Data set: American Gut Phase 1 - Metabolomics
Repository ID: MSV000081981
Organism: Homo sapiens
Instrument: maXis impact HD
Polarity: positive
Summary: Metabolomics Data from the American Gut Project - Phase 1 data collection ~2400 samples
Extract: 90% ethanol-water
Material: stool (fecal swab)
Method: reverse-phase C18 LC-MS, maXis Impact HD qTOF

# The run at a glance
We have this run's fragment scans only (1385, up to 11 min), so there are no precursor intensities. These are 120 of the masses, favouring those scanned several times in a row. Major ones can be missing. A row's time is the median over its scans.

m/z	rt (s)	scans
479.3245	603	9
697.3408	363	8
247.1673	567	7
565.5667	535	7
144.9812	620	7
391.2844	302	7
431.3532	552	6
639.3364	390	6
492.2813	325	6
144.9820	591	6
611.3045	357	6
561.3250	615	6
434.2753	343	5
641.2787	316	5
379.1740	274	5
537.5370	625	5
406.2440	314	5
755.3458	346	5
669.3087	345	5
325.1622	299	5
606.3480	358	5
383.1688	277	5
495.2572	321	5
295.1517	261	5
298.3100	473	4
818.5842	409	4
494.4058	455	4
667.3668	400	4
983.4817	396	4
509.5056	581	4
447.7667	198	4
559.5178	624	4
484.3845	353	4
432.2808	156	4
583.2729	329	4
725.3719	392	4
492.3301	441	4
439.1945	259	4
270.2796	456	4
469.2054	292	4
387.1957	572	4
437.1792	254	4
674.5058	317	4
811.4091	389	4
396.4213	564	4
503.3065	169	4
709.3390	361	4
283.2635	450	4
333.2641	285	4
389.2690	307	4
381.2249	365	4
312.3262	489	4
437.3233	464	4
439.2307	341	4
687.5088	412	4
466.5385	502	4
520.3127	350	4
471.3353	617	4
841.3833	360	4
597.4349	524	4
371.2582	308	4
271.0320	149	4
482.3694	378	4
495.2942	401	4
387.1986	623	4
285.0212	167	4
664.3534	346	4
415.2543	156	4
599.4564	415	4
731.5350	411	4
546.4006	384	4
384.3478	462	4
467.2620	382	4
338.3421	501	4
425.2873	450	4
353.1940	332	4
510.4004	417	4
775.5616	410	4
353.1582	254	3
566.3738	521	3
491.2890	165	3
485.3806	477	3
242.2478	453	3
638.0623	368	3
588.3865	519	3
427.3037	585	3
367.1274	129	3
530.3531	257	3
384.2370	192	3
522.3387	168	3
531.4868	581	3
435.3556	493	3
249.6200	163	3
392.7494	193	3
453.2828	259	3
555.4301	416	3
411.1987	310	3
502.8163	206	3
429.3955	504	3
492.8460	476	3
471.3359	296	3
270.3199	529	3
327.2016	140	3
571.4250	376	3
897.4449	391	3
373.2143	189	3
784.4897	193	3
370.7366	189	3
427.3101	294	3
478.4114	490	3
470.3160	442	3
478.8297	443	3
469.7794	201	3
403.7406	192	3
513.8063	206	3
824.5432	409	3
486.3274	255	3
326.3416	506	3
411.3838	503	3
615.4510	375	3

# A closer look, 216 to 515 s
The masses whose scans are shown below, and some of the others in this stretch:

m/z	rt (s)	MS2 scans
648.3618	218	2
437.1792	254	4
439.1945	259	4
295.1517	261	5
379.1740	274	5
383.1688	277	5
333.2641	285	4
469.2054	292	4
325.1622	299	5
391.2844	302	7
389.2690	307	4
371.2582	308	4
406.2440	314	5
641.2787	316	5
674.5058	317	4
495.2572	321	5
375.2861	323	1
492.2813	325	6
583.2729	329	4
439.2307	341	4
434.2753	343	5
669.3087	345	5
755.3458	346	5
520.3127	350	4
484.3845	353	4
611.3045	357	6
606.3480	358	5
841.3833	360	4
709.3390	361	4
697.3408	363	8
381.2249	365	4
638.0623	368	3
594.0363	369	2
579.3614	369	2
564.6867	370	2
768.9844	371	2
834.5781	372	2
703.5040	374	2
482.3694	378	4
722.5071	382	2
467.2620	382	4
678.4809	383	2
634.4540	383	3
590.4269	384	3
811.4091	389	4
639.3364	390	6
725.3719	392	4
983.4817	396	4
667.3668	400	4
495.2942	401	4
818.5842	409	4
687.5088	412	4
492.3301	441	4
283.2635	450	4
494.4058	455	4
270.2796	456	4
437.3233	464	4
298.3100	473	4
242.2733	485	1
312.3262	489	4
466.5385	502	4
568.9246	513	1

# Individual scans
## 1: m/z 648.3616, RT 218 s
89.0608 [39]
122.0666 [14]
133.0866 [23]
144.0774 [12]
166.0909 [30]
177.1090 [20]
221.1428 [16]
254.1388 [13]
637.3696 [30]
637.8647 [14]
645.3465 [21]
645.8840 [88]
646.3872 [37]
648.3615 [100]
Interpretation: Fragments with one fitting formula: 133.0866 C6H13O3+. Commonly read as 133.0866 (polyethylene glycol unit), though other structures fit.

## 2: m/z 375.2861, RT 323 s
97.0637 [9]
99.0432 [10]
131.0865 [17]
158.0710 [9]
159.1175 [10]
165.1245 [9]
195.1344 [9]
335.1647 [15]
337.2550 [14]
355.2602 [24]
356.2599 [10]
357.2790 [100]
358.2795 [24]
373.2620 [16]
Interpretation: Fragments with one fitting formula: 159.1175 C12H15+.

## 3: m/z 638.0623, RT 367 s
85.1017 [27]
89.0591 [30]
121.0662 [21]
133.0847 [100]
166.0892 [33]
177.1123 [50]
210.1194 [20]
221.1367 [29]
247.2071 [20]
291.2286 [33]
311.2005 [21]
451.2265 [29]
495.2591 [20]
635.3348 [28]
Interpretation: Fragments with one fitting formula: 89.0591 C4H9O2+, 85.1017 C6H13+. Commonly read as 89.0591 (polyethylene glycol unit), though other structures fit.

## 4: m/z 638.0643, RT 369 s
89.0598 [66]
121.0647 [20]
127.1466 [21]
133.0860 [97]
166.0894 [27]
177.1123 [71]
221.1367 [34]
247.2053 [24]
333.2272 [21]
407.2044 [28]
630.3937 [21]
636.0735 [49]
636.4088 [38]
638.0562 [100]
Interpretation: Fragments with one fitting formula: 133.0860 C6H13O3+, 89.0598 C4H9O2+. Commonly read as 133.0860 (polyethylene glycol unit), 89.0598 (polyethylene glycol unit), though other structures fit.

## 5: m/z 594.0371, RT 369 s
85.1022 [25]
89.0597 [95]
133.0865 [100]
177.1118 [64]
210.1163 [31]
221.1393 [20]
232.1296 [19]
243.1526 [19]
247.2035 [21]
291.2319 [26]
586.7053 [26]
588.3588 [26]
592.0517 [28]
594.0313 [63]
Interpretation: Fragments with one fitting formula: 133.0865 C6H13O3+, 89.0597 C4H9O2+. Commonly read as 133.0865 (polyethylene glycol unit), 89.0597 (polyethylene glycol unit), though other structures fit.

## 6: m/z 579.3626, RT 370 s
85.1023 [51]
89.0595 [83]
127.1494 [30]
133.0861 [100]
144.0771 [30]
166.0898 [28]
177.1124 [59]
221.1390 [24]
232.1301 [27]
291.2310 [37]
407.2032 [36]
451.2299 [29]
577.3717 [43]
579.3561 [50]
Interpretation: Fragments with one fitting formula: 133.0861 C6H13O3+, 89.0595 C4H9O2+. Commonly read as 133.0861 (polyethylene glycol unit), 89.0595 (polyethylene glycol unit), though other structures fit.

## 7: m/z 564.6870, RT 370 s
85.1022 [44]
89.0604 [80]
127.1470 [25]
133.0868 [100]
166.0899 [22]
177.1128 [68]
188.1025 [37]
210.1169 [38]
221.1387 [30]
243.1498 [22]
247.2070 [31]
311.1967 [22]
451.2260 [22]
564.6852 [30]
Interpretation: Fragments with one fitting formula: 127.1470 C9H19+, 89.0604 C4H9O2+. Commonly read as 89.0604 (polyethylene glycol unit), though other structures fit.

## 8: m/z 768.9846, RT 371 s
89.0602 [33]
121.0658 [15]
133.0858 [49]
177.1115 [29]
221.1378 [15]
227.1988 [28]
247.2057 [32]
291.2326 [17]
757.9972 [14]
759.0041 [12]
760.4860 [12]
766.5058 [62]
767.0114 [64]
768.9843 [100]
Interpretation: Fragments with one fitting formula: 89.0602 C4H9O2+. Commonly read as 89.0602 (polyethylene glycol unit), though other structures fit.

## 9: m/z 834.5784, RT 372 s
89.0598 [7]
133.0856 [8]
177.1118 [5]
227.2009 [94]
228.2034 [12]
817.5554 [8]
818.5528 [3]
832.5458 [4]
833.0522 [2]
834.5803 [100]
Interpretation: [M+NH4]+ of C40H80O16; probably CCCCCCCCCCCC(=O)OCCOCCOCCOCCOCCOCCOCCOCCOCCOCCOCCOCCOCCOCCO or a near isomer. Confidence 0.76. Likely class: Fatty Acyls.
Peak formulas, by exact mass:
89.0598: C4H9O2+
133.0856: C6H13O3+
177.1118: C8H17O4+
227.2009: C14H27O2+
817.5554: C40H81O16+ loss of NH3
834.5803: precursor

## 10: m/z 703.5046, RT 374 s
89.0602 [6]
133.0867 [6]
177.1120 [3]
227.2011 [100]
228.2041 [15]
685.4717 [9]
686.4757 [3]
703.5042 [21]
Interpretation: Tentative composition C34H72NO13+. The selected precursor is its M+1 isotope peak. Confidence 0.73.

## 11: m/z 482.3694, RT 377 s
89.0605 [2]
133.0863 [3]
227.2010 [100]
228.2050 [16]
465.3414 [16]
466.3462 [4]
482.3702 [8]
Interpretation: [M+NH4]+ of C24H48O8; probably CCCCCCCCCCCC(=O)OCCOCCOCCOCCOCCOCCO or a near isomer. Confidence 0.77.
Peak formulas, by exact mass:
227.2010: C14H27O2+
465.3414: C24H49O8+ loss of NH3
482.3702: precursor

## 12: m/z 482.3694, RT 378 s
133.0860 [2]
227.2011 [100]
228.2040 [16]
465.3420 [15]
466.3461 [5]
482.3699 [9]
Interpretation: [M+NH4]+ of C24H48O8; probably CCCCCCCCCCCC(=O)OCCOCCOCCOCCOCCOCCO or a near isomer. Confidence 0.77.
Peak formulas, by exact mass:
227.2011: C14H27O2+
465.3420: C24H49O8+ loss of NH3
482.3699: precursor

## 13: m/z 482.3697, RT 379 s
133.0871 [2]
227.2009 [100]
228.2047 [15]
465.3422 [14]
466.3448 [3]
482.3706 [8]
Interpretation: [M+NH4]+ of C24H48O8; probably CCCCCCCCCCCC(=O)OCCOCCOCCOCCOCCOCCO or a near isomer. Confidence 0.77. Likely class: Fatty Acyls.
Peak formulas, by exact mass:
227.2009: C14H27O2+
465.3422: C24H49O8+ loss of NH3
482.3706: precursor

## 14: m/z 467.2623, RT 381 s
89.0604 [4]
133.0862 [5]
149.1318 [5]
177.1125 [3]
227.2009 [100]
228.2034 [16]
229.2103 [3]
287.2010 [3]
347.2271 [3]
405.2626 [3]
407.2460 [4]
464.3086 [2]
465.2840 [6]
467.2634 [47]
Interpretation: C23H40NaO8+; most likely C23H40O8 as [M+Na]+. No structure assigned. Confidence 0.85.
Peak formulas, by exact mass:
89.0604: C4H9O2+
133.0862: C6H13O3+
149.1318: C11H17+
227.2009: C14H27O2+
467.2634: precursor

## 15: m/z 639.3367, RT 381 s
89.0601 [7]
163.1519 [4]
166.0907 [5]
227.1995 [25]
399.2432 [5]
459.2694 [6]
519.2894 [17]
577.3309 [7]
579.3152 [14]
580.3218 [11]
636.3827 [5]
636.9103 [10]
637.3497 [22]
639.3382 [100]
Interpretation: Tentative composition C31H52NaO12+. This scan alone may not settle the call. Confidence 0.77.
Peak formulas, by exact mass:
89.0601: C4H9O2+
227.1995: C14H27O2+
459.2694: C25H40NaO6+ loss of C6H12O6
519.2894: C27H44NaO8+ loss of C4H8O4
577.3309: C30H50NaO9+ loss of CH2O3
639.3382: precursor

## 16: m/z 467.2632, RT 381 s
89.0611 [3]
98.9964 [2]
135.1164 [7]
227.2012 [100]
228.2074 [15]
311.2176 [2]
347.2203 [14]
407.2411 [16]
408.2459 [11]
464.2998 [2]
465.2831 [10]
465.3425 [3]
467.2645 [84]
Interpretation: Mass differences fit C2H4O2 to 407.2411. Fragments with one fitting formula: 135.1164 C10H15+.

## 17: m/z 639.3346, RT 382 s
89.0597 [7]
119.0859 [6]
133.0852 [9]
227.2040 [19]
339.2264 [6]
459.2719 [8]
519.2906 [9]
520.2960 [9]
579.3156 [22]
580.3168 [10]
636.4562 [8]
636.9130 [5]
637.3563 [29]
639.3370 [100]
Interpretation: Tentative composition C31H52NaO12+.

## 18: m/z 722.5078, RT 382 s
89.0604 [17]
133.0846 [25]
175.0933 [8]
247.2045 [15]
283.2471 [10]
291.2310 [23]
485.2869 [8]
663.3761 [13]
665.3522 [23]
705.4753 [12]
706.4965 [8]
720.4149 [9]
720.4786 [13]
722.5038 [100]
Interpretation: Composition C37H72NO12+; not identified further. This scan alone may not settle the call.

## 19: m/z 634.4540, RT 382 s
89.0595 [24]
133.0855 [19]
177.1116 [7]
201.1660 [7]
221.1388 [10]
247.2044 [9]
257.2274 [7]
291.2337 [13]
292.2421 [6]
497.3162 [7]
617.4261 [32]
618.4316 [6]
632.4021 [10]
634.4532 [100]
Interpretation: Tentative composition C33H64NO10+. Confidence 0.90. Likely class: Phenol ethers.
Peak formulas, by exact mass:
89.0595: C4H9O2+
133.0855: C6H13O3+
177.1116: C8H17O4+
221.1388: C10H21O5+
247.2044: C17H27O+
257.2274: C19H29+
617.4261: C33H61O10+ loss of NH3
634.4532: precursor

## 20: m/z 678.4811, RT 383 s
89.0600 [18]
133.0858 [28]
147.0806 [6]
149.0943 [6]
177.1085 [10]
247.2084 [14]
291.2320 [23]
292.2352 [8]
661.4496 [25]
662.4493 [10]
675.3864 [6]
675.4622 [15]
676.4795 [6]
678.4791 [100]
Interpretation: Composition C35H68NO11+; not identified further. This scan alone may not settle the call.

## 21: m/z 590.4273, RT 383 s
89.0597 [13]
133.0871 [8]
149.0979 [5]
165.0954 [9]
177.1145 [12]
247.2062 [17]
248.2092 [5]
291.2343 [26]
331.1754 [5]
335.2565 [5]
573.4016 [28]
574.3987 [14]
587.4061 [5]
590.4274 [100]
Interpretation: Composition C31H60NO9+; not identified further.

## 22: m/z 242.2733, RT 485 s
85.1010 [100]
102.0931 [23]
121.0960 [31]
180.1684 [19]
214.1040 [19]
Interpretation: Not annotated.

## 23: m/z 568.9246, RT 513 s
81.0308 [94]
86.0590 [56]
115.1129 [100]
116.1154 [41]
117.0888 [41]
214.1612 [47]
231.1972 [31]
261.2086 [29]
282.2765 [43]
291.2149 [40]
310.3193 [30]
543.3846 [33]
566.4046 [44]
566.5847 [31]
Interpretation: Fragments with one fitting formula: 86.0590 C4H8NO+.

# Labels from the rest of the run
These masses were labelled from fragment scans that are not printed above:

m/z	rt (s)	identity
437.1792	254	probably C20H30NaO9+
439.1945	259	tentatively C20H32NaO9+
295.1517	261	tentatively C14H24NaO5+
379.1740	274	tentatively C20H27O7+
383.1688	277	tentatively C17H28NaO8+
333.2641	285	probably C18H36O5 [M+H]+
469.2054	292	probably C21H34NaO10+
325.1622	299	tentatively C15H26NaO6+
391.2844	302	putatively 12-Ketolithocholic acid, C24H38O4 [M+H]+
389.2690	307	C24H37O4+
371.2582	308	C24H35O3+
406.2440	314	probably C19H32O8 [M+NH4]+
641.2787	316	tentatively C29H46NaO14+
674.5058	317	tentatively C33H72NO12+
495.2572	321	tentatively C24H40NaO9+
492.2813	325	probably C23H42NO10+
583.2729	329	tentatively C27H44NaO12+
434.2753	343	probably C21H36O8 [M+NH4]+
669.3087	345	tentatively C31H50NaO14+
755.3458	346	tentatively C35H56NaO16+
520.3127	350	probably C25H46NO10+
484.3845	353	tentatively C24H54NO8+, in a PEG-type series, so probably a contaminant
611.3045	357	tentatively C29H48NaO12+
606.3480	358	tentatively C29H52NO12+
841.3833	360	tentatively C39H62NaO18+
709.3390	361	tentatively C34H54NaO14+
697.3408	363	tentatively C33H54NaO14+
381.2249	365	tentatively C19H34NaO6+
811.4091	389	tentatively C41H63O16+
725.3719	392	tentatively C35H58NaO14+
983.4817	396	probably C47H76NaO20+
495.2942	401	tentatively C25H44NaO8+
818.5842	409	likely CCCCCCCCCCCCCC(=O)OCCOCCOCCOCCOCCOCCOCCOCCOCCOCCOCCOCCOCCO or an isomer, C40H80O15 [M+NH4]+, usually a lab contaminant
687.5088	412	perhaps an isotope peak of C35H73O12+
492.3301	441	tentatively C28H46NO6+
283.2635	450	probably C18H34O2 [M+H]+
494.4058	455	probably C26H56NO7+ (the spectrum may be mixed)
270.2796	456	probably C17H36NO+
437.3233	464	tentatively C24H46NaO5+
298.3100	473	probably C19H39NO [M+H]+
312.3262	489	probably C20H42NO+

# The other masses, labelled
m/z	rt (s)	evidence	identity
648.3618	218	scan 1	no label
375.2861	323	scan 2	no label
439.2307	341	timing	probably [M+Na]+ of the molecule that gives 434.2753 (C21H36O8)
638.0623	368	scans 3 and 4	no label
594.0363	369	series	likely an ethoxylated polymer, in a series 44.026 Da apart in neutral mass
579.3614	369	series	likely an ethoxylated polymer, in a series 44.026 Da apart in neutral mass
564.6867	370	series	likely an ethoxylated polymer, in a series 44.026 Da apart in neutral mass
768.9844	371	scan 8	no label
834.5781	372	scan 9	likely CCCCCCCCCCCC(=O)OCCOCCOCCOCCOCCOCCOCCOCCOCCOCCOCCOCCOCCOCCO or an isomer, C40H80O16 [M+NH4]+, usually a lab contaminant
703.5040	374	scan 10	perhaps an isotope peak of C34H72NO13+, in a PEG-type series, so probably a contaminant
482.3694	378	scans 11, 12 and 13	likely CCCCCCCCCCCC(=O)OCCOCCOCCOCCOCCOCCO or an isomer, C24H48O8 [M+NH4]+, usually a lab contaminant
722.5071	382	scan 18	probably C37H72NO12+, in a PEG-type series, so probably a contaminant
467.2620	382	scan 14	probably C23H40O8 [M+Na]+
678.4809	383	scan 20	probably C35H68NO11+, in a PEG-type series, so probably a contaminant
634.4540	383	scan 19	tentatively C33H64NO10+, in a PEG-type series, so probably a contaminant
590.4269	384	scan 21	probably C31H60NO9+, in a PEG-type series, so probably a contaminant
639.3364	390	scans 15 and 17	tentatively C31H52NaO12+
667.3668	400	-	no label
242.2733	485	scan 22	no label
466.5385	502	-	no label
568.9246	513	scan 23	no label

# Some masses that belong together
- At 343 s, 2 masses probably come from one molecule, C21H36O8: 434.2753 [M+NH4]+ and 439.2307 [M+Na]+.